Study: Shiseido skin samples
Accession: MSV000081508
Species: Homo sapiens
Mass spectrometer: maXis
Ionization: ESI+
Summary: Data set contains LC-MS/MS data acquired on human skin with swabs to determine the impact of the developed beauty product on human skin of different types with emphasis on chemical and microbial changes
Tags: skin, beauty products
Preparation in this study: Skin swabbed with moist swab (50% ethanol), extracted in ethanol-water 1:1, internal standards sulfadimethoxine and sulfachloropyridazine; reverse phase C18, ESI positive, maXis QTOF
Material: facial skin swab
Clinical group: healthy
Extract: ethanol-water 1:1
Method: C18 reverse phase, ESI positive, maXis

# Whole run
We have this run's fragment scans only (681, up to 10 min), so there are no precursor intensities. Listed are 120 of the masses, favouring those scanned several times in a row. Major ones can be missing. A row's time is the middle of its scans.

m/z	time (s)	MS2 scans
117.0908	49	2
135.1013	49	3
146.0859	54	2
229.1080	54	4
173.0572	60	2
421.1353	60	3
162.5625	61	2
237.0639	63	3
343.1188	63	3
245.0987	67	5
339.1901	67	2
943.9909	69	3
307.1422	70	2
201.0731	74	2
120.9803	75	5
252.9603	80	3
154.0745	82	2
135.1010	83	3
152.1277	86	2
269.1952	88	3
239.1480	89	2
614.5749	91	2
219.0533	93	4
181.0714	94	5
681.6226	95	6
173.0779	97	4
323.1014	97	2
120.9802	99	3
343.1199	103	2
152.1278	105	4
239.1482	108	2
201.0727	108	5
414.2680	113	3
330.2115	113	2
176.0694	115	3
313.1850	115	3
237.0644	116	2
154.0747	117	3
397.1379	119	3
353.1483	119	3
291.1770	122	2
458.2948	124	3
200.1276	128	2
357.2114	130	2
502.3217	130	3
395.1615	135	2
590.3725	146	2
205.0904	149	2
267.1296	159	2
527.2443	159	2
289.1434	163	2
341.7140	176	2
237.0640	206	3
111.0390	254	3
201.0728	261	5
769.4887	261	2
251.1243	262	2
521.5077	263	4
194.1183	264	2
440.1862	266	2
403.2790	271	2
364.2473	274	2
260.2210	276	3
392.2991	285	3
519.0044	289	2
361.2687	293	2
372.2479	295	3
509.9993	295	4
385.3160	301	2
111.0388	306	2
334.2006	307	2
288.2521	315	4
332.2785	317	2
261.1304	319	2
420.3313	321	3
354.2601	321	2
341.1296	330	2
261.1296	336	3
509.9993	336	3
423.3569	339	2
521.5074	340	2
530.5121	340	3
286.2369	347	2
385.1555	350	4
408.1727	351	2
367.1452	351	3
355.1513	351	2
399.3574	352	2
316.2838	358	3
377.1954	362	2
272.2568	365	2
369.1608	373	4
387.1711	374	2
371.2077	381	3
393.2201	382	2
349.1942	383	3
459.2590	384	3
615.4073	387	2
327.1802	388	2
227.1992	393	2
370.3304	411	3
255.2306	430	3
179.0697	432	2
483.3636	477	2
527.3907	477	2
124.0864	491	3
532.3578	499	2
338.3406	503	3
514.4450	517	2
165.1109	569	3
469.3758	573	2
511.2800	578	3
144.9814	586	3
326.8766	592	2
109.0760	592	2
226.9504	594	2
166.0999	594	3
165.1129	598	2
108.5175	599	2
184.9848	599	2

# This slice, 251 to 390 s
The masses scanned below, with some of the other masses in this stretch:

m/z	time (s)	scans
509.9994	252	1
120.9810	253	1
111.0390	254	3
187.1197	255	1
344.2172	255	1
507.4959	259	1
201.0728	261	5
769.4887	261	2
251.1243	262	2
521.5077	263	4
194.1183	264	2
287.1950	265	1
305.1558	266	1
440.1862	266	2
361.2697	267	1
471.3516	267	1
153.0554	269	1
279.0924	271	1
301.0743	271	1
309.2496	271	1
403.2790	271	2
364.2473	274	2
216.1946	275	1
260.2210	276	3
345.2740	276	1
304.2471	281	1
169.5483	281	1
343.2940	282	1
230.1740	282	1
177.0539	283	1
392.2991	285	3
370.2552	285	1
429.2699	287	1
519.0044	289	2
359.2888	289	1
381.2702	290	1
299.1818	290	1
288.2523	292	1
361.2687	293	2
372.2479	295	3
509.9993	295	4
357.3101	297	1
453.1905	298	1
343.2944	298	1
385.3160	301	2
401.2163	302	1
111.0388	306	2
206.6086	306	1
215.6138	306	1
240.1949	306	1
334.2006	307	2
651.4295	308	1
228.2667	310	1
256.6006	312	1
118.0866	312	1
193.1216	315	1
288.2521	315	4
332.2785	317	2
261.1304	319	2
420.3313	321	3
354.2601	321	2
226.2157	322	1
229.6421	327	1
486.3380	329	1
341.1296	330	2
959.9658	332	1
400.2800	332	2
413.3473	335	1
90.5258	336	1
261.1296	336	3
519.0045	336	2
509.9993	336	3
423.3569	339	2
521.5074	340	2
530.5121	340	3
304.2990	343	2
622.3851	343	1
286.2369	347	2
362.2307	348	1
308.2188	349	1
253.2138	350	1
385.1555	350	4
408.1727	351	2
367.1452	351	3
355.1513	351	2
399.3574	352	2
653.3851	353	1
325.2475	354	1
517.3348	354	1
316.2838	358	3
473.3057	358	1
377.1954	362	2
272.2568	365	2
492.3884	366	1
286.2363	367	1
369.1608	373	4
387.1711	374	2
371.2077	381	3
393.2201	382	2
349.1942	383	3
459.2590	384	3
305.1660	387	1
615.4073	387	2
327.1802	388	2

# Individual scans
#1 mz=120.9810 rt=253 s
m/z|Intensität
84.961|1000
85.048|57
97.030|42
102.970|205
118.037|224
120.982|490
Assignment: Reads as inorganic or metal-containing ion. This scan alone may not settle the call. Estimated probability 0.66.

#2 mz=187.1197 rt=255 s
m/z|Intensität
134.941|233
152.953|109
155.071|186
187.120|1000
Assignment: Ion formula probably C10H16N2Na+. This ion alone may not settle the call.

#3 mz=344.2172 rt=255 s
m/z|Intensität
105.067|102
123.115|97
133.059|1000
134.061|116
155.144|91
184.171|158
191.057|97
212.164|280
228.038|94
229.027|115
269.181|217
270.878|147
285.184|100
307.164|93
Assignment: Ion formula probably C16H30N3O5+. Estimated probability 0.60.
Fragment ions: 105.067: C3H9N2O2+ | 133.059: C4H9N2O3+ | 155.144: C10H19O+ | 184.171: C11H22NO+ | 212.164: C12H22NO2+ | 285.184: C14H25N2O4+ (loss of C2H5NO)

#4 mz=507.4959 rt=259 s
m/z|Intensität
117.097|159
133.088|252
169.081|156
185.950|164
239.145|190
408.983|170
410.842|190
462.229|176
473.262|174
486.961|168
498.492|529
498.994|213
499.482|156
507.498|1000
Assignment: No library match. No confident formula.

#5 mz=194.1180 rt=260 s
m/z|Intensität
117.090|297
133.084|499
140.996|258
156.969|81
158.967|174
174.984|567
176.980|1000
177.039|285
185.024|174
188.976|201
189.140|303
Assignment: Ion formula probably C11H16NO2+. This scan alone may not settle the call. Much of the strong signal is not assigned to this ion.

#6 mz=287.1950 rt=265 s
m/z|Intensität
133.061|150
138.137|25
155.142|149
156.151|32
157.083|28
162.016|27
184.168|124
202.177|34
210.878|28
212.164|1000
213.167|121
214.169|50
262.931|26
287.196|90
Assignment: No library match. Ranked ion formulas (unconfirmed): C14H27N2O4+, score 0.09. Precursor loses C2H5NO2 to 212.164.

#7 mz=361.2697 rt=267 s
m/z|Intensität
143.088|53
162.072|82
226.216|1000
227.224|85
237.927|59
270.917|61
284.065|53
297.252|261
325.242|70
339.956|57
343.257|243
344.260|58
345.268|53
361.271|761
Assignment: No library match. Ranked ion formulas (unconfirmed): C18H37N2O5+, score 0.55. Top candidate: [M+H]+ of C18H36N2O5. Assuming C18H37N2O5+: assigned product ions: 343.257 C18H35N2O4+, 297.252 C17H33N2O2+, 226.216 C14H28NO+. Precursor loses H2O to 343.257, CH2O2 + H2O to 297.252.

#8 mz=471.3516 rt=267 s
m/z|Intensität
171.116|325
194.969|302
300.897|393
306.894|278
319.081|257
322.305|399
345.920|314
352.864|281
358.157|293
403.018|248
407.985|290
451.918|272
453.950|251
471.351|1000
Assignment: Ion formula probably C30H47O4+. This scan alone may not settle the call.

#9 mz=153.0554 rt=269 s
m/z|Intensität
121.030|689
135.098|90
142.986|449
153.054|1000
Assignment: Ion formula probably C8H9O3+. Estimated probability 0.62.
Structure candidates for C8H8O3 [M+H]+, most likely first: Methyl salicylate, COC(=O)c1ccccc1O (0.37) | not listed (0.63)
Fragment ions: 121.030: C7H5O2+ (loss of CH4O) | 153.054: C8H9O3+ precursor

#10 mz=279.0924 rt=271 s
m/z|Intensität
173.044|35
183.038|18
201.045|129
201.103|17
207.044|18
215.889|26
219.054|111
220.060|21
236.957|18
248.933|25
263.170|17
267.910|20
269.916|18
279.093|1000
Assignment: Likely Triphenylphosphine oxide, O=P(c1ccccc1)(c1ccccc1)c1ccccc1 (C18H15OP, [M+H]+).

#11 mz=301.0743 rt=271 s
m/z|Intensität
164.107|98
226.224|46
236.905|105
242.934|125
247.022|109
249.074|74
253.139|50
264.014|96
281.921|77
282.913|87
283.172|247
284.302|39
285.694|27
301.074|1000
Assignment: Comes out with scan 10, and together they fit one molecule, C18H15OP, as [M+H]+ there and [M+Na]+ here. The ion is then C18H15NaOP+.

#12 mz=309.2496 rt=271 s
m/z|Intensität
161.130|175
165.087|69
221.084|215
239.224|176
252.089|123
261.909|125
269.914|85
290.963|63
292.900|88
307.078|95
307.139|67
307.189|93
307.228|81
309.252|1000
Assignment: Composition C16H34N2NaO2+; not identified further. This ion alone may not settle the call.

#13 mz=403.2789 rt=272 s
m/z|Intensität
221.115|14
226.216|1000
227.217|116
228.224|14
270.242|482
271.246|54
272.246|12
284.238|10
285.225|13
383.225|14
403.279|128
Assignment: Ion formula probably C20H39N2O6+. Estimated probability 0.67. Class: Carboxylic acids and derivatives.
Structure candidates for C20H38N2O6 [M+H]+, most likely first: CCCCCCCCCCCC(=O)N(CCO)CCN(CC(=O)O)CC(=O)O (0.28) | CCCCCCCCCCCC(=O)NCCN(CCOCC(=O)O)CC(=O)O (0.10) | not listed (0.62)
Fragment ions: 226.216: C14H28NO+ | 270.242: C16H32NO2+ | 403.279: C20H39N2O6+ precursor

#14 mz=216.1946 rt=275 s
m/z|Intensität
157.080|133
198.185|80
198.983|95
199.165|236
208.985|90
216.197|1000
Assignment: Ion formula probably C12H26NO2+. This scan alone may not settle the call.

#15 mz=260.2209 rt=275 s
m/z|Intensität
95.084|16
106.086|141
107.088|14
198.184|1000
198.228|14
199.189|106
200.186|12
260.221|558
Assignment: Tentatively N,N-bis(2-hydroxyethyl)decanamide, CCCCCCCCCC(=O)N(CCO)CCO (C14H29NO3, [M+H]+). This scan alone may not settle the call. Estimated probability 0.53.
Structure candidates for C14H29NO3 [M+H]+, most likely first: N,N-bis(2-hydroxyethyl)decanamide, CCCCCCCCCC(=O)N(CCO)CCO (0.53) | not listed (0.47)
Fragment ions: 106.086: C4H12NO2+ | 198.184: C12H24NO+ (loss of C2H6O2) | 260.221: C14H30NO3+ precursor

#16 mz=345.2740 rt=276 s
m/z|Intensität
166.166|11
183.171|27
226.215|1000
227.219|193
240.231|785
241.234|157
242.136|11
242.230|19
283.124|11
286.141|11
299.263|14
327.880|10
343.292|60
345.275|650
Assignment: Ion formula probably C18H37N2O4+. Estimated probability 0.52.
Fragment ions: 226.215: C14H28NO+ | 240.231: C15H30NO+ | 345.275: C18H37N2O4+ precursor

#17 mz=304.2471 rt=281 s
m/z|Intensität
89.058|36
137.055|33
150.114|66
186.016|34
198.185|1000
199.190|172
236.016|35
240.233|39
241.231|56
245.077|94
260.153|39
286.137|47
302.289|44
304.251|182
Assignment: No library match. Ranked ion formulas (unconfirmed): C16H34NO4+, score 0.13.

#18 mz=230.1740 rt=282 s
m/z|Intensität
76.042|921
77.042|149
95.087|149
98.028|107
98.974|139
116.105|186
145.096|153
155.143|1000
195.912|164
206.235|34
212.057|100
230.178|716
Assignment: Ion formula probably C12H24NO3+. This scan alone may not settle the call.

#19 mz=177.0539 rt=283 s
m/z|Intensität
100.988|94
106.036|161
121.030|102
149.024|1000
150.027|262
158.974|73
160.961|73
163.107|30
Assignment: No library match. Ranked ion formulas (unconfirmed): C10H9O3+, score 0.73. Assuming C10H9O3+: assigned product ions: 149.024 C8H5O3+, 121.030 C7H5O2+. Precursor loses C2H4 to 149.024.

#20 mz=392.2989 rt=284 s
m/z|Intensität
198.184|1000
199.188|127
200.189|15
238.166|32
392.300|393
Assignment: Likely formula C20H41NO6 ([M+H]+, ion C20H42NO6+). Estimated probability 0.82.
Structure candidates for C20H41NO6 [M+H]+, most likely first: CCCCCCCCCC(=O)NCCOCCOCCOCCOCCO (in silico) (0.23) | not listed (0.77)
Fragment ions: 198.184: C12H24NO+ | 392.300: C20H42NO6+ precursor

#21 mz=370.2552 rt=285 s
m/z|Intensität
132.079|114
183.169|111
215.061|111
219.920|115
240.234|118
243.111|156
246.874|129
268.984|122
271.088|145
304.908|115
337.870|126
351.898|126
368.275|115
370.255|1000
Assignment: Composition C18H37NNaO5+; not identified further. This ion alone may not settle the call.

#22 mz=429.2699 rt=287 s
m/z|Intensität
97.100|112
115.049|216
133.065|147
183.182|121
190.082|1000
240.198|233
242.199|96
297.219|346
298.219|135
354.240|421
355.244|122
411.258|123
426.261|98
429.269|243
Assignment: Ion formula probably C20H37N4O6+. Estimated probability 0.59.
Fragment ions: 97.100: C7H13+ | 115.049: C4H7N2O2+ | 133.065: C9H9O+ | 190.082: C6H12N3O4+ | 240.198: C14H26NO2+ | 297.219: C16H29N2O3+ | 354.240: C18H32N3O4+ (loss of C2H5NO2) | 411.258: C20H35N4O5+ (loss of H2O) | 429.269: C20H37N4O6+ precursor

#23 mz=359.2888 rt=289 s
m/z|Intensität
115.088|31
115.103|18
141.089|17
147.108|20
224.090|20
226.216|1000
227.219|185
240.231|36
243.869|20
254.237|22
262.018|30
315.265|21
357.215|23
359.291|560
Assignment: Likely formula C19H38N2O4 ([M+H]+, ion C19H39N2O4+). Estimated probability 0.71.
Structure candidates for C19H38N2O4 [M+H]+, most likely first: CCCCCCCCCCCC(=O)NCCN(CCO)C(C)C(=O)O (0.14) | CCCCCCCCCCCC(=O)NCCN(CCO)CCC(=O)O (0.11) | not listed (0.75)
Fragment ions: 226.216: C14H28NO+ | 359.291: C19H39N2O4+ precursor

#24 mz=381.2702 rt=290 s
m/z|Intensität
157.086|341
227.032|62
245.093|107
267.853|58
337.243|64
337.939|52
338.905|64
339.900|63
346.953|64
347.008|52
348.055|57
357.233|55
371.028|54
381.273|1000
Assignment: Elutes with scan 23, and the two masses fit one molecule, C19H38N2O4, as [M+H]+ there and [M+Na]+ here. The ion is then C19H38N2NaO4+.

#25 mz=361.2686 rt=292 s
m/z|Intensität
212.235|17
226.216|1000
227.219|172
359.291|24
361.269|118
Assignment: Likely formula C18H36N2O5 ([M+H]+, ion C18H37N2O5+). Estimated probability 0.72.
Structure candidates for C18H36N2O5 [M+H]+, most likely first: CCCCCCCCCCCC(=O)NCCN(CC(=O)O)C(O)CO (0.45) | CCCCCCCCCCCC(=O)NCC[N+]([O-])(CCO)CC(=O)O (in silico) (0.04) | not listed (0.51)
Fragment ions: 226.216: C14H28NO+ | 361.269: C18H37N2O5+ precursor

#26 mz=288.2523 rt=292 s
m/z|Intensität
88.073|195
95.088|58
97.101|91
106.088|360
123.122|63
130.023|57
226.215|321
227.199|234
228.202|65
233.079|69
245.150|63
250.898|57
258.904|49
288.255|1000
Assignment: [M+H]+ of C16H33NO3; a weak lead is Lauryl diethanolamide, CCCCCCCCCCCC(=O)N(CCO)CCO or something close to it.

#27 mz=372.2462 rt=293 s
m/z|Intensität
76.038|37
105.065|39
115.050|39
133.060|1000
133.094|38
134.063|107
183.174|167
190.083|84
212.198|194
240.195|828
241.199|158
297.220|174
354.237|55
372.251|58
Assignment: [M+H]+ of C18H33N3O5; probably CCCCCCCCCCCC(=O)NCC(=O)NCC(=O)NCC(=O)O or a near isomer. Estimated probability 0.72.
Fragment ions: 133.060: C4H9N2O3+ | 183.174: C12H23O+ | 190.083: C6H12N3O4+ | 240.195: C14H26NO2+ | 297.220: C16H29N2O3+ (loss of C2H5NO2) | 354.237: C18H32N3O4+ (loss of H2O) | 372.251: C18H34N3O5+ precursor

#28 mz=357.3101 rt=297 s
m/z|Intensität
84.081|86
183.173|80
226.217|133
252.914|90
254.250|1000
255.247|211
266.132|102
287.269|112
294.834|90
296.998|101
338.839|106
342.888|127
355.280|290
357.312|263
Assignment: Ion formula probably C20H41N2O3+. This scan alone may not settle the call. Estimated probability 0.79.
Structure candidates for C20H40N2O3 [M+H]+, most likely first: carboxymethyl-dimethyl-[3-(tridecanoylamino)propyl]azanium, CCCCCCCCCCCCC(=O)NCCC[N+](C)(C)CC(=O)[O-] (0.36) | not listed (0.64)
Fragment ions: 84.081: C5H10N+ | 183.173: C12H23O+ | 226.217: C14H28NO+ | 254.250: C16H32NO+ | 287.269: C16H35N2O2+ (loss of C4H6O) | 357.312: C20H41N2O3+ precursor

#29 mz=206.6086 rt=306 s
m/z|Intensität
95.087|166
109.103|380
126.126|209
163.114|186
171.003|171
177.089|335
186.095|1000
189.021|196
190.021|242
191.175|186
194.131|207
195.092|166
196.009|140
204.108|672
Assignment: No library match. No confident formula.

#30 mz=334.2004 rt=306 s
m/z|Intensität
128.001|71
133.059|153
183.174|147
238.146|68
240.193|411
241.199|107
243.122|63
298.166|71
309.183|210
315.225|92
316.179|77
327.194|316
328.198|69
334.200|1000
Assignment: Ion formula probably C17H29NNaO4+. This ion alone may not settle the call.

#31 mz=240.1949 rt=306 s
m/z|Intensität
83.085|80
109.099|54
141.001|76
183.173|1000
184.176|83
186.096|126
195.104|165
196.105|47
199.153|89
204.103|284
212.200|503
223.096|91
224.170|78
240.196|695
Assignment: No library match. Ranked ion formulas (unconfirmed): C14H26NO2+, score 0.39. Precursor loses CO to 212.200. By mass alone: 83.085 C6H11+.

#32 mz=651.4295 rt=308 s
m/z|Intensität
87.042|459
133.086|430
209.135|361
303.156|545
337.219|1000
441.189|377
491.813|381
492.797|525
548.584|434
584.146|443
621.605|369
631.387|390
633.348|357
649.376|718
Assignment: Ion formula probably C32H60N4NaO8+. This ion alone may not settle the call.

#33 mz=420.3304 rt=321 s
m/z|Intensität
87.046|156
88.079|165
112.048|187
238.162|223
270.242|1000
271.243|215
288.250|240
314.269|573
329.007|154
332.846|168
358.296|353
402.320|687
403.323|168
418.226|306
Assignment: Composition C22H46NO6+; not identified further. This scan alone may not settle the call.

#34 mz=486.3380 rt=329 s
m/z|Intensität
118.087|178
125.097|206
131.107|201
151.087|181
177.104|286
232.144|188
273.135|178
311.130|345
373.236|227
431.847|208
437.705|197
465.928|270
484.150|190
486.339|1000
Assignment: Ion formula probably C24H49NNaO7+. This ion alone may not settle the call. Much of the strong signal is not assigned to this ion.

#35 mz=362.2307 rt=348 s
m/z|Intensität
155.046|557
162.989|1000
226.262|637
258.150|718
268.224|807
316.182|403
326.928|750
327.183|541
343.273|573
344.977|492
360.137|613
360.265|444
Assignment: Ion formula probably C19H33NNaO4+. This ion alone may not settle the call.

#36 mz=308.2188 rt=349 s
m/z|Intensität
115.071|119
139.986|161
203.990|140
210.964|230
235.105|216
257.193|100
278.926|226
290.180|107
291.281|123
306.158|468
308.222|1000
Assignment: Ion formula probably C16H31NNaO3+. This ion alone may not settle the call. Much of the strong signal is not assigned to this ion.

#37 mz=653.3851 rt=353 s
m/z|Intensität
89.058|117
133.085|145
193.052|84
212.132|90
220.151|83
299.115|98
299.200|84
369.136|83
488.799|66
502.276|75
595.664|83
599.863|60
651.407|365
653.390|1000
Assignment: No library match. No confident formula. By mass alone: 89.058 C4H9O2+.

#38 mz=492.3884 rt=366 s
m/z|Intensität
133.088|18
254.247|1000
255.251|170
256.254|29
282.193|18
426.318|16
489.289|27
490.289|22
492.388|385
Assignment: Ion formula probably C26H54NO7+. Estimated probability 0.68.
Fragment ions: 254.247: C16H32NO+ | 492.388: C26H54NO7+ precursor

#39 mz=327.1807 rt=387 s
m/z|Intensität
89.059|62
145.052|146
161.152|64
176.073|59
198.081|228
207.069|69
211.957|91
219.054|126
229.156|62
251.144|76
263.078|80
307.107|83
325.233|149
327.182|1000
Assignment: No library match. No confident formula. By mass alone: 161.152 C9H21O2+, 89.059 C4H9O2+.

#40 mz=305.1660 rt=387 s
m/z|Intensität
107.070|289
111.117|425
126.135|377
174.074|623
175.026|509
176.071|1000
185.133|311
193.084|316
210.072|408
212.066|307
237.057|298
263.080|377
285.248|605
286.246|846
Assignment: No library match. No confident formula. By mass alone: 111.117 C8H15+, 107.070 C4H11O3+.

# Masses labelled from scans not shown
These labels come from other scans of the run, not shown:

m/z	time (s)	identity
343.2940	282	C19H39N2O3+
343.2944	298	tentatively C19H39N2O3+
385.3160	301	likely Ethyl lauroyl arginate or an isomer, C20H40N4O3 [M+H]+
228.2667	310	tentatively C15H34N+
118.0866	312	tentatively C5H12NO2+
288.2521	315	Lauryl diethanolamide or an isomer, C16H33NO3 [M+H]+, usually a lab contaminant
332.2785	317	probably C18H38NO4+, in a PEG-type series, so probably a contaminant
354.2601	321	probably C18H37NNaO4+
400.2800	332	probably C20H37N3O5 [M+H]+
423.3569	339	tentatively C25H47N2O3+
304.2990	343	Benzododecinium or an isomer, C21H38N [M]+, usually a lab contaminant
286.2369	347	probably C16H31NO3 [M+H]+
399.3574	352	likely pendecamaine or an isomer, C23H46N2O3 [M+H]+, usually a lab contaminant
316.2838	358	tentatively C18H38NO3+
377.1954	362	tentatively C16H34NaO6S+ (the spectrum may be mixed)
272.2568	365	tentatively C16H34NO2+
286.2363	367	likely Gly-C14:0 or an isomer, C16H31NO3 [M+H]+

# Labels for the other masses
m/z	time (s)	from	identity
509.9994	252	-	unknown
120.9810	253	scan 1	probably an inorganic or metal-containing ion
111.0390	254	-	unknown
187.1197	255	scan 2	tentatively C10H16N2Na+
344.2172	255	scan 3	tentatively C16H30N3O5+
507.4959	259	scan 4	unknown
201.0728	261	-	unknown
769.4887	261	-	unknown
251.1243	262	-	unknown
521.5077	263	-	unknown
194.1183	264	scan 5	tentatively C11H16NO2+ (the spectrum may be mixed)
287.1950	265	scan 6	unknown
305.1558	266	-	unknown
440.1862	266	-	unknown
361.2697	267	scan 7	unknown
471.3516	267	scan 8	tentatively C30H47O4+
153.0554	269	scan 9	tentatively C8H9O3+
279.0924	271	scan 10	likely Triphenylphosphine oxide, C18H15OP [M+H]+, usually a lab contaminant
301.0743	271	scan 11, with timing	probably [M+Na]+ of the molecule that gives 279.0924 (likely Triphenylphosphine oxide), usually a lab contaminant
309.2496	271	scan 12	probably C16H34N2NaO2+
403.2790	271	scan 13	tentatively C20H39N2O6+
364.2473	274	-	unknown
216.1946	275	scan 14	tentatively C12H26NO2+, in a PEG-type series, so probably a contaminant
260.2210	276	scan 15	tentatively N,N-bis(2-hydroxyethyl)decanamide, C14H29NO3 [M+H]+, usually a lab contaminant
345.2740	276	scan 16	tentatively C18H37N2O4+
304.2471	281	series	likely an ethoxylated polymer, in a series 44.026 Da apart in neutral mass
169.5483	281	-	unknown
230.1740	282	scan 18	tentatively C12H24NO3+
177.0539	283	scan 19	unknown
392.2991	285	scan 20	probably C20H41NO6 [M+H]+, in a PEG-type series, so probably a contaminant
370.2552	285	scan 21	probably C18H37NNaO5+
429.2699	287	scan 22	tentatively C20H37N4O6+
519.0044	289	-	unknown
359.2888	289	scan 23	probably C19H38N2O4 [M+H]+
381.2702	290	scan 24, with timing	probably [M+Na]+ of the molecule that gives 359.2888 (C19H38N2O4)
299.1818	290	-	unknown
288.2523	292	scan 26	tentatively Lauryl diethanolamide or an isomer, C16H33NO3 [M+H]+, usually a lab contaminant
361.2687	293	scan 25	probably C18H36N2O5 [M+H]+
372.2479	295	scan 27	likely CCCCCCCCCCCC(=O)NCC(=O)NCC(=O)NCC(=O)O or an isomer, C18H33N3O5 [M+H]+
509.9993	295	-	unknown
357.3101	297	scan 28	tentatively C20H41N2O3+
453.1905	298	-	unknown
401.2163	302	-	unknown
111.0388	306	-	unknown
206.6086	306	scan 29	unknown
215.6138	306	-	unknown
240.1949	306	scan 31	unknown
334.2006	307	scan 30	tentatively C17H29NNaO4+
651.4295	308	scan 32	tentatively C32H60N4NaO8+
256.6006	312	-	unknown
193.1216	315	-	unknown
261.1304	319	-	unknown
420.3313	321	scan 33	probably C22H46NO6+, in a PEG-type series, so probably a contaminant
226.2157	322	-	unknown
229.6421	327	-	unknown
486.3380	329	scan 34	tentatively C24H49NNaO7+ (the spectrum may be mixed)
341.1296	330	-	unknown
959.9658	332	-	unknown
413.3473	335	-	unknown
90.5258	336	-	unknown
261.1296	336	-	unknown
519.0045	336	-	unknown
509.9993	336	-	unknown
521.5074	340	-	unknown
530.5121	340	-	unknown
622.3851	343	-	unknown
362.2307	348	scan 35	tentatively C19H33NNaO4+
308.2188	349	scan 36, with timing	probably [M+Na]+ of the molecule that gives 286.2369 (C16H31NO3)
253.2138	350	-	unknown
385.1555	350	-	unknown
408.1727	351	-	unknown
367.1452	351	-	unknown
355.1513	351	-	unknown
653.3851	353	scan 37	unknown
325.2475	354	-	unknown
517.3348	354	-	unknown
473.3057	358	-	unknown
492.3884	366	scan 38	tentatively C26H54NO7+
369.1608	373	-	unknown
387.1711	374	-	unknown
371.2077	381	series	likely an ethoxylated polymer, in a series 44.026 Da apart in neutral mass
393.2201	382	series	likely an ethoxylated polymer, in a series 44.026 Da apart in neutral mass
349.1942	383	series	likely an ethoxylated polymer, in a series 44.026 Da apart in neutral mass
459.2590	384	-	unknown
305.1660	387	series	likely an ethoxylated polymer, in a series 44.026 Da apart in neutral mass
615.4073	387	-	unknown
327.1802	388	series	likely an ethoxylated polymer, in a series 44.026 Da apart in neutral mass

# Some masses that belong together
- At 271 s, 2 masses probably come from one molecule, likely Triphenylphosphine oxide (C18H15OP), usually a lab contaminant: 279.0924 [M+H]+ and 301.0743 [M+Na]+.
- At 289 s, 2 masses probably come from one molecule, C19H38N2O4: 359.2888 [M+H]+ and 381.2702 [M+Na]+.
- At 347 s, 2 masses probably come from one molecule, C16H31NO3: 286.2369 [M+H]+ and 308.2188 [M+Na]+.